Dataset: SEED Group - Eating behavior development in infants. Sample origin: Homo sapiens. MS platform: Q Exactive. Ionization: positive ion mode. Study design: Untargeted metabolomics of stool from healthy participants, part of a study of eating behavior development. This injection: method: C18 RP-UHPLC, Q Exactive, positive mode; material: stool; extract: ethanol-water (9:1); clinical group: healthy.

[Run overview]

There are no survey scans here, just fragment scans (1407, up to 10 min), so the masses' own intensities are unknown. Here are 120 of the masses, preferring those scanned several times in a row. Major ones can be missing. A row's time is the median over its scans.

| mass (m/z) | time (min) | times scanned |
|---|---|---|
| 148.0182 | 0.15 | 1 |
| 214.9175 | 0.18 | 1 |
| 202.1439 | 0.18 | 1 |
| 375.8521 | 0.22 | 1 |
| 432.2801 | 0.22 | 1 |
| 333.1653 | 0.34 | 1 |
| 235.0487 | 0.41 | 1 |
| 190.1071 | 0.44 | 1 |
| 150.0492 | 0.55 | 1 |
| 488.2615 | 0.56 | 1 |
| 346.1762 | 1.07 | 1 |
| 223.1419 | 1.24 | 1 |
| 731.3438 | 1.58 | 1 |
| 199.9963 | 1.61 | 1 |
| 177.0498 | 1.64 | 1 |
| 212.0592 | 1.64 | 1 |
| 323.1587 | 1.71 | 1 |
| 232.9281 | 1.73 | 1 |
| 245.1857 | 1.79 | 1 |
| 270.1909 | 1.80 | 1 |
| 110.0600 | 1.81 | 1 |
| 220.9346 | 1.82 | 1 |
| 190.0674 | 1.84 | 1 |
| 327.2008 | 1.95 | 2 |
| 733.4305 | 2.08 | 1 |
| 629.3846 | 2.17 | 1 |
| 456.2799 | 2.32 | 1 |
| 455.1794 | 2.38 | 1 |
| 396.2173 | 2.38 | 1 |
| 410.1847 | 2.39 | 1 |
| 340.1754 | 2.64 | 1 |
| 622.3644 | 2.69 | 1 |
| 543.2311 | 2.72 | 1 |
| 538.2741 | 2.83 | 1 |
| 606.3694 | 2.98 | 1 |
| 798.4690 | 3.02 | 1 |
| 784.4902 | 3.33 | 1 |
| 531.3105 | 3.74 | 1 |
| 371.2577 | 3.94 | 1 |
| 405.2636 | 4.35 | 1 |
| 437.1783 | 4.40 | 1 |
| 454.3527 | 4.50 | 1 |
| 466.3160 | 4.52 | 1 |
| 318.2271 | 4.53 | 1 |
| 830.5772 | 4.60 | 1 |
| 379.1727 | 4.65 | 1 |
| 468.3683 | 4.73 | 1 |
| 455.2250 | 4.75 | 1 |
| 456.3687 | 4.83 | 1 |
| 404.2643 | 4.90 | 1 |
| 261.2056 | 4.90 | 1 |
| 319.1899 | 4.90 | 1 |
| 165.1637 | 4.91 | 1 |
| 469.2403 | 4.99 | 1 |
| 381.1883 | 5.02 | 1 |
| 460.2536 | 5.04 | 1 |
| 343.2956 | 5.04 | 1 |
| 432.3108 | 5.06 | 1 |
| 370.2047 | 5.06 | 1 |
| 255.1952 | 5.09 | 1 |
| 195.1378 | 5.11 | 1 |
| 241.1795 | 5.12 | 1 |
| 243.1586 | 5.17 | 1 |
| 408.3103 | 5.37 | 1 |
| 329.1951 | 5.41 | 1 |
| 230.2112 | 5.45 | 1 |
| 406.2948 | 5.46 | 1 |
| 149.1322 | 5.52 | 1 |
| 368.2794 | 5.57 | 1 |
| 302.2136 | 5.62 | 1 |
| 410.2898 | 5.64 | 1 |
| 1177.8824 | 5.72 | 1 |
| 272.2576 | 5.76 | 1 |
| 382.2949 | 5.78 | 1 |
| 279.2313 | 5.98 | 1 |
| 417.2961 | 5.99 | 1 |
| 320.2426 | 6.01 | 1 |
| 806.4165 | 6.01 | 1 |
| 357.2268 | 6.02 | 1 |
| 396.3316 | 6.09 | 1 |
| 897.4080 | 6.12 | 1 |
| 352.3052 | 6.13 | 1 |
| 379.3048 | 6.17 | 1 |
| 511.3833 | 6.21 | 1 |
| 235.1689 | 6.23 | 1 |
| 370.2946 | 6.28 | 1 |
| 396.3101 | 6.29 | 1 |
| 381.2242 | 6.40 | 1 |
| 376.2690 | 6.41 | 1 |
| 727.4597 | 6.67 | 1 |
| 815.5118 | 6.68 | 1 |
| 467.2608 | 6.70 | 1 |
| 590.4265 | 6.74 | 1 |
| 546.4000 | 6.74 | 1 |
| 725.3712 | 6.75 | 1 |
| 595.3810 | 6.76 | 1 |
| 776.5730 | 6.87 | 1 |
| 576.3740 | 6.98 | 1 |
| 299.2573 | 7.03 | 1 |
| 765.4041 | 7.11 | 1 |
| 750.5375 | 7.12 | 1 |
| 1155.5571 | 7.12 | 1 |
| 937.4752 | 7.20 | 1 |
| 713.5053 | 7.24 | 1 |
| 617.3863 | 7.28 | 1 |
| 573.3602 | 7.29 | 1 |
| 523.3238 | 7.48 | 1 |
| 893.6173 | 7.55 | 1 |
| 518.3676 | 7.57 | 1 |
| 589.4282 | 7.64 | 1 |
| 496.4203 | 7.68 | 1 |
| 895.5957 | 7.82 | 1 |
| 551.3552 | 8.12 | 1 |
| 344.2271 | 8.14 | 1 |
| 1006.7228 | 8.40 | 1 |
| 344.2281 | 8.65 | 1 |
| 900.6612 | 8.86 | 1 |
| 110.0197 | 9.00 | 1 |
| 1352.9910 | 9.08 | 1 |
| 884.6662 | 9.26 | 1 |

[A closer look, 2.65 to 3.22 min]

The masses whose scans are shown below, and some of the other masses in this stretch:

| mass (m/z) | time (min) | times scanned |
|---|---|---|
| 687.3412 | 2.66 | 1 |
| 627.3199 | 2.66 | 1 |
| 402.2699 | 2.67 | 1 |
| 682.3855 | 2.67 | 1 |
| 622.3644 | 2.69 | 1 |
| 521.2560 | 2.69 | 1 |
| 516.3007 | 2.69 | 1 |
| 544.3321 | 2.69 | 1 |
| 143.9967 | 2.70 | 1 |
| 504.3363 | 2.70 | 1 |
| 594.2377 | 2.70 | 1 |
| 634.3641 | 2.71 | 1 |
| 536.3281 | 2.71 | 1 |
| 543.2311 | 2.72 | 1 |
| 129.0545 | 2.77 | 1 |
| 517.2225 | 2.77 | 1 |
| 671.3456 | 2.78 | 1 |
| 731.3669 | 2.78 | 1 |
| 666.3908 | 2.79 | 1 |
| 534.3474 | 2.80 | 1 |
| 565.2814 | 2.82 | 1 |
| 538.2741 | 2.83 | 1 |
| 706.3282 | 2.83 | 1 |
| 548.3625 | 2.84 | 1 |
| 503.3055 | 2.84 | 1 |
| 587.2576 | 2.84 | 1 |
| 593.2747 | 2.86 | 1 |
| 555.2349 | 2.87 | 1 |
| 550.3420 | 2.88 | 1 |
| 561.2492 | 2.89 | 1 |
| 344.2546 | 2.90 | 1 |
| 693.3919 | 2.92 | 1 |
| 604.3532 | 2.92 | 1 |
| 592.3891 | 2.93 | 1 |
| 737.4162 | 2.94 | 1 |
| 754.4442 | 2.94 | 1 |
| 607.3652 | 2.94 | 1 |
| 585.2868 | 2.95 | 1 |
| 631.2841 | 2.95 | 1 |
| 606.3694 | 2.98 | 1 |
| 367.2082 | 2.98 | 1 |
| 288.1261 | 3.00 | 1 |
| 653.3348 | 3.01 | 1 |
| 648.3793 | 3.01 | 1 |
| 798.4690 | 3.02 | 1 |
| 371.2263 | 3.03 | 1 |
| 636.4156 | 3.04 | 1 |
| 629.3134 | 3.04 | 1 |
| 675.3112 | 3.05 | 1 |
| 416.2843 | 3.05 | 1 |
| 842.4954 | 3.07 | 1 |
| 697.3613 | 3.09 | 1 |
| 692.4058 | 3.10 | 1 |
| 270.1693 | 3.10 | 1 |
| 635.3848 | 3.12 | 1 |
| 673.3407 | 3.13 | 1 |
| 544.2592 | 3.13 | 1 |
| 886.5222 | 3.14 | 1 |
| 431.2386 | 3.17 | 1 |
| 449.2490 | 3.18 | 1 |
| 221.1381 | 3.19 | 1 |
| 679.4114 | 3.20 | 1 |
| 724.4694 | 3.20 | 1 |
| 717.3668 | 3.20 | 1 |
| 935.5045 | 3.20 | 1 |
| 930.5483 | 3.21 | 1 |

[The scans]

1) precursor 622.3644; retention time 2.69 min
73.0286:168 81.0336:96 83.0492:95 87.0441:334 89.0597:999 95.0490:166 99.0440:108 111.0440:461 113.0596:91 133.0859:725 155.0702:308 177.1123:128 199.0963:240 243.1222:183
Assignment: Ion C26H56NO15+, likely [M+NH4]+ of C26H52O15; structure open. This scan alone may not settle the call. Estimated probability 0.76.
Assigned peaks: 73.0286 C3H5O2+ | 81.0336 C5H5O+ | 83.0492 C5H7O+ | 87.0441 C4H7O2+ | 89.0597 C4H9O2+ | 95.0490 C6H7O+ | 99.0440 C5H7O2+ | 111.0440 C6H7O2+ | 113.0596 C6H9O2+ | 155.0702 C8H11O3+ | 177.1123 C8H17O4+ | 199.0963 C10H15O4+ | 243.1222 C12H19O5+

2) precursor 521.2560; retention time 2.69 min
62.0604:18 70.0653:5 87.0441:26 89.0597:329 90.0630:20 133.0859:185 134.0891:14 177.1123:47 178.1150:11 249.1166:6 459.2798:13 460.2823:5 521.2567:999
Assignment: Ion C22H42NaO12+, likely [M+Na]+ of C22H42O12; structure open. Another ion of the same compound would help confirm this. Estimated probability 0.88.
Assigned peaks: 87.0441 C4H7O2+ | 89.0597 C4H9O2+ | 177.1123 C8H17O4+ | 521.2567 precursor

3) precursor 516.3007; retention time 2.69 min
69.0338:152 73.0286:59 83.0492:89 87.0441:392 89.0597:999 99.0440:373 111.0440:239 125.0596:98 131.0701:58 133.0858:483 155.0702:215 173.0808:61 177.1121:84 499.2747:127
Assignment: Appears at about the same time as scan 2, and the two masses fit one molecule, C22H42O12, as [M+Na]+ there and [M+NH4]+ here. So this ion is probably C22H46NO12+.
Assigned peaks: 69.0338 C4H5O+ | 73.0286 C3H5O2+ | 83.0492 C5H7O+ | 87.0441 C4H7O2+ | 89.0597 C4H9O2+ | 99.0440 C5H7O2+ | 111.0440 C6H7O2+ | 125.0596 C7H9O2+ | 131.0701 C6H11O3+ | 155.0702 C8H11O3+ | 173.0808 C8H13O4+ | 177.1121 C8H17O4+ | 499.2747 C22H43O12+ (loss of NH3)
Chance of each structure for C22H42O12 [M+NH4]+: OCCOCCOCCOCCOC1COC2C(OCCOCCOCCOCCO)COC12 (0.28) | O=C(CCCCC(=O)OCCOCCOCCOCCO)OCCOCCOCCOCCO (0.06) | OCCOCCOCCOCCOCCOC1COC2C(OCCOCCOCCO)COC12 (in silico) (0.03) | other (0.63)

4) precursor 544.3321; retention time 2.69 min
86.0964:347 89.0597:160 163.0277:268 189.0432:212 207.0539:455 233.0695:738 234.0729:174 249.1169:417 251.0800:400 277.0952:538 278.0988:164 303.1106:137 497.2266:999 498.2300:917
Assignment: Ion formula probably C24H50NO12+. This scan alone may not settle the call.

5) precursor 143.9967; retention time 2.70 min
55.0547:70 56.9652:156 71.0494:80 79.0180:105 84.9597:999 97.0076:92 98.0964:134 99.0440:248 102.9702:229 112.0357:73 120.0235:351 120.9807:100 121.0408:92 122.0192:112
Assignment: Reads as inorganic or metal-containing ion. Estimated probability 0.80.

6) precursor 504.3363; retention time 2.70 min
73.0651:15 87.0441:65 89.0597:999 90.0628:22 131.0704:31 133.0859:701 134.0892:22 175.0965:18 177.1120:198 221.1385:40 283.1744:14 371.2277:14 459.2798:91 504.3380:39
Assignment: [M+NH4]+ of C22H46O11; best candidate, uncertain: CCOCCOCCOCCOCCOCCOCCOCCOCCOCCOCCO. Estimated probability 0.64.
Assigned peaks: 87.0441 C4H7O2+ | 89.0597 C4H9O2+ | 177.1120 C8H17O4+ | 459.2798 C20H43O11+ (loss of C2H7N) | 504.3380 precursor
Chance of each structure for C22H46O11 [M+NH4]+: CCOCCOCCOCCOCCOCCOCCOCCOCCOCCOCCO (0.64) | OCCOCCOCCOCCOCCCCOCCOCCOCCOCCOCCO (0.03) | other (0.33)

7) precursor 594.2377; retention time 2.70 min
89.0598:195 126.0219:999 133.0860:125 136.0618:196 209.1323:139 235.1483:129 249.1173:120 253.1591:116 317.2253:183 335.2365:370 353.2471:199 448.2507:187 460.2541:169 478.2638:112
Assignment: Composition C26H44NO10S2+; not identified further. Estimated probability 0.99. Likely class: Steroids and steroid derivatives.
Assigned peaks: 89.0598 C4H9O2+ | 126.0219 C2H8NO3S+ | 209.1323 C16H17+ | 235.1483 C18H19+ | 249.1173 C14H19NOS+• | 253.1591 C18H21O+ | 317.2253 C24H29+ | 335.2365 C24H31O+ | 353.2471 C24H33O2+ | 448.2507 C25H38NO4S+

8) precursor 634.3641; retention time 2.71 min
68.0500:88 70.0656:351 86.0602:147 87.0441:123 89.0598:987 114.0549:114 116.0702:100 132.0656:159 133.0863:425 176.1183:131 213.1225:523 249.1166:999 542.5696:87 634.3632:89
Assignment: Fragments with one fitting formula: 132.0656 C5H10NO3+, 116.0702 C5H10NO2+, 114.0549 C5H8NO2+, 89.0598 C4H9O2+, 87.0441 C4H7O2+, 86.0602 C4H8NO+, 70.0656 C4H8N+, 68.0500 C4H6N+.

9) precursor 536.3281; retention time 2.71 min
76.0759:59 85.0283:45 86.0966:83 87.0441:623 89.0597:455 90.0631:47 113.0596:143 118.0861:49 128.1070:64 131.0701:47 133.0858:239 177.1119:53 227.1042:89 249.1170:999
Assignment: Ion formula probably C22H50NO13+. Another ion of the same compound would help confirm this. Estimated probability 0.75.
Assigned peaks: 85.0283 C4H5O2+ | 87.0441 C4H7O2+ | 89.0597 C4H9O2+ | 113.0596 C6H9O2+ | 131.0701 C6H11O3+ | 177.1119 C8H17O4+

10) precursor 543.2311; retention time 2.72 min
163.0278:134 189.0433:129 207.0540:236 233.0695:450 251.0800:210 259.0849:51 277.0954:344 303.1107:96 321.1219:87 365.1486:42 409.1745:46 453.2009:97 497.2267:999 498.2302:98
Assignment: Ion formula probably C26H36N2NaO9+. Another ion of the same compound would help confirm this. Estimated probability 0.73.
Assigned peaks: 233.0695 C13H10N2NaO+ | 251.0800 C13H12N2NaO2+ | 259.0849 C15H12N2NaO+ | 277.0954 C15H14N2NaO2+ | 303.1107 C17H16N2NaO2+ | 321.1219 C17H18N2NaO3+ | 365.1486 C19H22N2NaO4+ | 497.2267 C25H34N2NaO7+ (loss of CH2O2)

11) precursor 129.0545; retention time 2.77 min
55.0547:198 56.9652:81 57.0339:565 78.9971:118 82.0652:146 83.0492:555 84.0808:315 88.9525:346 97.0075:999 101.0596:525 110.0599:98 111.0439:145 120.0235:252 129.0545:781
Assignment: Neutral losses: H2O to 111.0439, CO to 101.0596, CH2O2 to 83.0492, C2H2O3 to 55.0547. Fragments with one fitting formula: 111.0439 C6H7O2+, 101.0596 C5H9O2+, 83.0492 C5H7O+, 57.0339 C3H5O+, 55.0547 C4H7+.

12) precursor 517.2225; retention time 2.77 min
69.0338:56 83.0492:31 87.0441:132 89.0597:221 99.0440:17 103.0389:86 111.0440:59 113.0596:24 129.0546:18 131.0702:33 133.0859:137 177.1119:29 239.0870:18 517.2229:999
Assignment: Candidate ion formulas, none certain: C31H33O7+, score 0.53; C19H37N2O14+, score 0.26. Top candidate: [M+H]+ of C31H32O7. Under C31H33O7+: fragment formulas: 131.0702 C6H11O3+, 129.0546 C6H9O3+, 113.0596 C6H9O2+, 111.0440 C6H7O2+, 103.0389 C4H7O3+, 99.0440 C5H7O2+, 87.0441 C4H7O2+, 83.0492 C5H7O+, 69.0338 C4H5O+.

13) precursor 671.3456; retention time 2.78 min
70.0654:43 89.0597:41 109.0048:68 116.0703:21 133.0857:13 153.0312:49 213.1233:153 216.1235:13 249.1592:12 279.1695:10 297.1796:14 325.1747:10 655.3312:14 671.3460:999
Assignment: Fragments with one fitting formula: 116.0703 C5H10NO2+, 89.0597 C4H9O2+, 70.0654 C4H8N+. Candidate ion formulas, none certain: C41H48N2NaO5+, score 0.40.

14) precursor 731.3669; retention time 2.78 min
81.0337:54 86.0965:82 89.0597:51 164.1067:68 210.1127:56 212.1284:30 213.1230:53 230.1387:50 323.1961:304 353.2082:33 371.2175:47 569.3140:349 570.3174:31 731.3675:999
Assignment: Neutral losses: C6H10O5 to 569.3140. Fragments with one fitting formula: 89.0597 C4H9O2+, 86.0965 C5H12N+, 81.0337 C5H5O+.

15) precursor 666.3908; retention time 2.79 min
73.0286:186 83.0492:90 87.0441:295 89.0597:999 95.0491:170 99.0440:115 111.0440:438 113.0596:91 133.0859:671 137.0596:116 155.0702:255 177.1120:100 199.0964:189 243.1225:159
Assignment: Fragments with one fitting formula: 155.0702 C8H11O3+, 113.0596 C6H9O2+, 111.0440 C6H7O2+, 99.0440 C5H7O2+, 95.0491 C6H7O+, 89.0597 C4H9O2+, 87.0441 C4H7O2+, 83.0492 C5H7O+, 73.0286 C3H5O2+. Candidate ion formulas, none certain: C28H60NO16+, score 0.26.

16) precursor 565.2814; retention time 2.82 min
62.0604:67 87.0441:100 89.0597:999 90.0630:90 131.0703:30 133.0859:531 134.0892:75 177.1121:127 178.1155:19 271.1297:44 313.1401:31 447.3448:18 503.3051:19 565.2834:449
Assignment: Ion C24H46NaO13+, likely [M+Na]+ of C24H46O13; structure open. Another ion of the same compound would help confirm this. Estimated probability 0.79.
Assigned peaks: 87.0441 C4H7O2+ | 89.0597 C4H9O2+ | 177.1121 C8H17O4+ | 565.2834 precursor

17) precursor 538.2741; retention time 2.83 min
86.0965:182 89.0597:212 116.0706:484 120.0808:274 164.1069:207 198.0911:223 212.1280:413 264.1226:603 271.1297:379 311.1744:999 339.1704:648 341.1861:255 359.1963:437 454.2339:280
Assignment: Ion C26H40N3O9+, likely [M+H]+ of C26H39N3O9; structure open. Estimated probability 0.74.
Assigned peaks: 86.0965 C5H12N+ | 89.0597 C4H9O2+ | 116.0706 C5H10NO2+ | 120.0808 C8H10N+ | 164.1069 C10H14NO+ | 198.0911 C13H12NO+ | 212.1280 C11H18NO3+ | 264.1226 C14H18NO4+ | 271.1297 C12H19N2O5+ | 311.1744 C19H23N2O2+ | 341.1861 C20H25N2O3+ | 359.1963 C20H27N2O4+ | 454.2339 C25H32N3O5+
Chance of each structure for C26H39N3O9 [M+H]+: CC(C)CC(NCC(=O)C(O)C(O)C(O)CO)C(=O)NC(Cc1ccccc1)C(=O)N1CCCC1C(=O)O (in silico) (0.10) | other (0.90)

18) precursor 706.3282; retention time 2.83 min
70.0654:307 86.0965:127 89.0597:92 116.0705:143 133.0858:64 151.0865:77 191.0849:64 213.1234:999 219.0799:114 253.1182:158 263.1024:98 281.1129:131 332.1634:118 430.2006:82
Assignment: Fragments with one fitting formula: 151.0865 C8H11N2O+, 116.0705 C5H10NO2+, 89.0597 C4H9O2+, 86.0965 C5H12N+, 70.0654 C4H8N+.

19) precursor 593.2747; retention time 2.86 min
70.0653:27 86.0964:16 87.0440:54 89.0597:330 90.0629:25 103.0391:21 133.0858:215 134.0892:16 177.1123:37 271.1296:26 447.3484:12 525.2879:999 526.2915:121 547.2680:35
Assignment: Fragments with one fitting formula: 89.0597 C4H9O2+, 87.0440 C4H7O2+.

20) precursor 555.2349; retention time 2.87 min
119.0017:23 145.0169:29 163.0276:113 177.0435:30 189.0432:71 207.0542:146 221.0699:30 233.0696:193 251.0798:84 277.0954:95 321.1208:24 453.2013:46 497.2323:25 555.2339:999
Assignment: Unknown.

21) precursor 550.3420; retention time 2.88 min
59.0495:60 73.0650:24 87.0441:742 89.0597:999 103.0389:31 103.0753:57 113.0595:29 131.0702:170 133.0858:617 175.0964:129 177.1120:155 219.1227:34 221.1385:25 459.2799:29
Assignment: Ion C23H52NO13+, likely [M+NH4]+ of C23H48O13; structure open. Estimated probability 0.88.
Assigned peaks: 59.0495 C3H7O+ | 87.0441 C4H7O2+ | 89.0597 C4H9O2+ | 103.0753 C5H11O2+ | 131.0702 C6H11O3+ | 175.0964 C8H15O4+ | 177.1120 C8H17O4+

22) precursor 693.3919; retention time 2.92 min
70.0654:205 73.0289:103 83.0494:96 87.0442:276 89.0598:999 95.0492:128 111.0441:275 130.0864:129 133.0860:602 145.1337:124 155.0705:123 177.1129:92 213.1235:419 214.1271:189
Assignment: Fragments with one fitting formula: 155.0705 C8H11O3+, 145.1337 C7H17N2O+, 130.0864 C6H12NO2+, 111.0441 C6H7O2+, 95.0492 C6H7O+, 89.0598 C4H9O2+, 87.0442 C4H7O2+, 83.0494 C5H7O+, 73.0289 C3H5O2+, 70.0654 C4H8N+.

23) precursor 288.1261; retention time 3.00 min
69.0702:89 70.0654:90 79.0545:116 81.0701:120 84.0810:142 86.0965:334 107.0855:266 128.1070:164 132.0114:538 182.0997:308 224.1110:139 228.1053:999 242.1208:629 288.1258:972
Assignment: Ion C13H22NO4S+, likely [M+H]+ of C13H21NO4S; structure open. Estimated probability 0.87.
Assigned peaks: 69.0702 C5H9+ | 70.0654 C4H8N+ | 79.0545 C6H7+ | 81.0701 C6H9+ | 84.0810 C5H10N+ | 86.0965 C5H12N+ | 107.0855 C8H11+ | 128.1070 C7H14NO+ | 132.0114 C4H6NO2S+ | 182.0997 C10H16NS+ | 224.1110 C12H18NOS+ (loss of CH2O2 + H2O) | 228.1053 C11H18NO2S+ (loss of C2H4O2) | 242.1208 C12H20NO2S+ (loss of CH2O2) | 288.1258 precursor

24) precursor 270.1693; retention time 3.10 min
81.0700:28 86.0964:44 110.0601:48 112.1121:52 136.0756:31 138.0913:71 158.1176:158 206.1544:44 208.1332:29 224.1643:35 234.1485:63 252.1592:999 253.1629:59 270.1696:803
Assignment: Composition C14H24NO4+; not identified further. Estimated probability 0.99.
Assigned peaks: 86.0964 C5H12N+ | 110.0601 C6H8NO+ | 112.1121 C7H14N+ | 138.0913 C8H12NO+ | 158.1176 C8H16NO2+ | 206.1544 C13H20NO+ (loss of CH2O2 + H2O) | 234.1485 C14H20NO2+ (loss of 2 H2O) | 252.1592 C14H22NO3+ (loss of H2O) | 270.1696 precursor

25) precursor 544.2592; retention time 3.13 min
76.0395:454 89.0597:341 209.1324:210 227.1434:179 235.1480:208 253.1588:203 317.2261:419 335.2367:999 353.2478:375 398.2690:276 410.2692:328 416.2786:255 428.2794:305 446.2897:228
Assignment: Fragments with one fitting formula: 89.0597 C4H9O2+, 76.0395 C2H6NO2+. Candidate ion formulas, none certain: C26H44NO7P2+, score 0.09; C26H42NO9S+, score 0.09.

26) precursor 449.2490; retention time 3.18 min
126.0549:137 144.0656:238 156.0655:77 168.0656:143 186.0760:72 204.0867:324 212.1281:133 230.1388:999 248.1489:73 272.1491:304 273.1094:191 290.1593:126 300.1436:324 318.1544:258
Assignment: Ion C20H37N2O9+, likely [M+H]+ of C20H36N2O9; structure open. Estimated probability 0.97.
Assigned peaks: 126.0549 C6H8NO2+ | 144.0656 C6H10NO3+ | 156.0655 C7H10NO3+ | 168.0656 C8H10NO3+ | 186.0760 C8H12NO4+ | 204.0867 C8H14NO5+ | 212.1281 C11H18NO3+ | 230.1388 C11H20NO4+ | 248.1489 C11H22NO5+ | 272.1491 C13H22NO5+ | 273.1094 C11H17N2O6+ | 290.1593 C13H24NO6+ | 300.1436 C14H22NO6+ | 318.1544 C14H24NO7+

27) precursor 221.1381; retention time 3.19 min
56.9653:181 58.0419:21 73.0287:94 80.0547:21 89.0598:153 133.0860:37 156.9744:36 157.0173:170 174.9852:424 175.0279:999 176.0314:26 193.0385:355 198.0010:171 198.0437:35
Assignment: Ion formula probably C10H21O5+. Some main peaks are unassigned, so the spectrum may be mixed.

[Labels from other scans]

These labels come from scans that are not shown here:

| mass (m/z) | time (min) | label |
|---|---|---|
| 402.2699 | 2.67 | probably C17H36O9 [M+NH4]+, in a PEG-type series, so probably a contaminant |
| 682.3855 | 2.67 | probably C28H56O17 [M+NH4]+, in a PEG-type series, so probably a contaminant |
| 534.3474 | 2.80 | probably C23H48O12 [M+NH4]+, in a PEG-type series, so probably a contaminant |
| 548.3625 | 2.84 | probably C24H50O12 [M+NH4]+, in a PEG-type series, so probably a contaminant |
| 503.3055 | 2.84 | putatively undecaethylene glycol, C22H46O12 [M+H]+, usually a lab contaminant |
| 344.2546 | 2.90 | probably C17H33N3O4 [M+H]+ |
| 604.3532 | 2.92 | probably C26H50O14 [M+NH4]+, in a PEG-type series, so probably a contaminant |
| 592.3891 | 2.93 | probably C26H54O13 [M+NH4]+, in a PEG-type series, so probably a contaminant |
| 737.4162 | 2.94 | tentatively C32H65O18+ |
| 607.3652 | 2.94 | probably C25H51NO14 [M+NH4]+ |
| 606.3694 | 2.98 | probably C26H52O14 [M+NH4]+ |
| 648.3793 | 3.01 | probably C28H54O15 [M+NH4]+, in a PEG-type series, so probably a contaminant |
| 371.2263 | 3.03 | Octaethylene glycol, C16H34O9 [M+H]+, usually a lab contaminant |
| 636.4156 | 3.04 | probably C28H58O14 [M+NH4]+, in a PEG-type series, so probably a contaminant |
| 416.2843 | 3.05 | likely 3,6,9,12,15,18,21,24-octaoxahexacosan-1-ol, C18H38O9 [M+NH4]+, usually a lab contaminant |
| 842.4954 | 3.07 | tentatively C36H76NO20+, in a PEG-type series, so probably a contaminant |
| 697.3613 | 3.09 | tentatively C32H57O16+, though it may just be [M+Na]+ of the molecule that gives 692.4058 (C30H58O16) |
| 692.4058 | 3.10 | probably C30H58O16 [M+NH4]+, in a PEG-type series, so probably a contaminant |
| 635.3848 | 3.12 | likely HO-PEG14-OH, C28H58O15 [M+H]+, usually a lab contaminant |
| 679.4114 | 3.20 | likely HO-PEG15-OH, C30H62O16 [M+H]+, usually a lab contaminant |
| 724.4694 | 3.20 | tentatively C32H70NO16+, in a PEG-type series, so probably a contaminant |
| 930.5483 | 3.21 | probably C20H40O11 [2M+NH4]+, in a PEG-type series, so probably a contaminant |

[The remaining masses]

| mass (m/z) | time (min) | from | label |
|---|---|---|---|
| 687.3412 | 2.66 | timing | probably [M+Na]+ of the molecule that gives 682.3855 (C28H56O17), in a PEG-type series, so probably a contaminant |
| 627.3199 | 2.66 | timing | probably [M+Na]+ of the molecule that gives 622.3644 (C26H52O15) |
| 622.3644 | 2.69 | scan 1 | probably C26H52O15 [M+NH4]+ |
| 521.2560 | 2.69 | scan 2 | probably C22H42O12 [M+Na]+, in a PEG-type series, so probably a contaminant |
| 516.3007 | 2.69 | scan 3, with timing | probably [M+NH4]+ of the molecule that gives 521.2560 (C22H42O12), in a PEG-type series, so probably a contaminant |
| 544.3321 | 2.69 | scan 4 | tentatively C24H50NO12+ |
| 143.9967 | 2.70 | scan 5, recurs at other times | probably an inorganic or metal-containing ion (perhaps background, or a peak's tail) |
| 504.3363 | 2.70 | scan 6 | tentatively CCOCCOCCOCCOCCOCCOCCOCCOCCOCCOCCO, C22H46O11 [M+NH4]+, usually a lab contaminant |
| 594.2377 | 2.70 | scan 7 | C26H44NO10S2+ |
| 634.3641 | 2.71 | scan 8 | unknown |
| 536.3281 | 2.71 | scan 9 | tentatively C22H50NO13+ |
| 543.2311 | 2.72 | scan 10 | tentatively C26H36N2NaO9+ |
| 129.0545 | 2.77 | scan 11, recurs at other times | unknown (perhaps background, or a peak's tail) |
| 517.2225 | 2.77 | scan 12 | unknown |
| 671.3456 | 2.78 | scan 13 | unknown |
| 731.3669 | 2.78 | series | likely a PEG-type polymer or detergent, in a series 44.026 Da apart in neutral mass |
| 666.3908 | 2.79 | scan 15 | unknown |
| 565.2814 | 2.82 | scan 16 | probably C24H46O13 [M+Na]+, in a PEG-type series, so probably a contaminant |
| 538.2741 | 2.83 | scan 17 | probably C26H39N3O9 [M+H]+ |
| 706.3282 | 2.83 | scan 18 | unknown |
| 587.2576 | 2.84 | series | likely a PEG-type polymer or detergent, in a series 44.026 Da apart in neutral mass |
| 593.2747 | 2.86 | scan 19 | unknown |
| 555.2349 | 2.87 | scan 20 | unknown |
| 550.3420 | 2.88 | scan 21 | probably C23H48O13 [M+NH4]+ |
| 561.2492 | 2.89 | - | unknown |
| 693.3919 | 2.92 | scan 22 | unknown |
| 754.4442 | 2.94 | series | likely a PEG-type polymer or detergent, in a series 44.026 Da apart in neutral mass |
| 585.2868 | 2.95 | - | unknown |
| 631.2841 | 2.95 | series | likely a PEG-type polymer or detergent, in a series 44.026 Da apart in neutral mass |
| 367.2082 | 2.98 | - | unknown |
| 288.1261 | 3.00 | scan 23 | probably C13H21NO4S [M+H]+ |
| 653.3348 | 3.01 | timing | probably [M+Na]+ of the molecule that gives 648.3793 (C28H54O15), in a PEG-type series, so probably a contaminant |
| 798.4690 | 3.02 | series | likely a PEG-type polymer or detergent, in a series 44.026 Da apart in neutral mass |
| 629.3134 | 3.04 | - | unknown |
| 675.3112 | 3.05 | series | likely a PEG-type polymer or detergent, in a series 44.026 Da apart in neutral mass |
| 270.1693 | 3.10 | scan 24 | C14H24NO4+ |
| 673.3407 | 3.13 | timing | probably [M+K]+ of the molecule that gives 635.3848 (likely HO-PEG14-OH), usually a lab contaminant |
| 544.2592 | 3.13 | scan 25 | unknown |
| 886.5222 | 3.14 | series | likely a PEG-type polymer or detergent, in a series 44.026 Da apart in neutral mass |
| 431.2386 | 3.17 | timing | probably [M+H-H2O]+ of the molecule that gives 449.2490 (C20H36N2O9) |
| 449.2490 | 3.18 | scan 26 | probably C20H36N2O9 [M+H]+ |
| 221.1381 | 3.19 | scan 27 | tentatively C10H21O5+ (the spectrum may be mixed) |
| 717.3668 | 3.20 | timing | probably [M+K]+ of the molecule that gives 679.4114 (likely HO-PEG15-OH), usually a lab contaminant |
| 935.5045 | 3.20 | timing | probably [2M+Na]+ of the molecule that gives 930.5483 (C20H40O11), in a PEG-type series, so probably a contaminant |

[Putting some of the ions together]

- At 2.67 min, 2 masses probably come from one molecule, C28H56O17, in a PEG-type series, so probably a contaminant: 682.3855 [M+NH4]+ and 687.3412 [M+Na]+.
- At 2.69 min, 2 masses probably come from one molecule, C26H52O15: 622.3644 [M+NH4]+ and 627.3199 [M+Na]+.
- At 2.69 min, 2 masses probably come from one molecule, C22H42O12, in a PEG-type series, so probably a contaminant: 521.2560 [M+Na]+ and 516.3007 [M+NH4]+.
- At 3.01 min, 2 masses probably come from one molecule, C28H54O15, in a PEG-type series, so probably a contaminant: 648.3793 [M+NH4]+ and 653.3348 [M+Na]+.
- At 3.12 min, 2 masses probably come from one molecule, likely HO-PEG14-OH (C28H58O15), usually a lab contaminant: 635.3848 [M+H]+ and 673.3407 [M+K]+.
- At 3.18 min, 2 masses probably come from one molecule, C20H36N2O9: 449.2490 [M+H]+ and 431.2386 [M+H-H2O]+.
- At 3.20 min, 2 masses probably come from one molecule, likely HO-PEG15-OH (C30H62O16), usually a lab contaminant: 679.4114 [M+H]+ and 717.3668 [M+K]+.
- At 3.21 min, 2 masses probably come from one molecule, C20H40O11, in a PEG-type series, so probably a contaminant: 930.5483 [2M+NH4]+ and 935.5045 [2M+Na]+.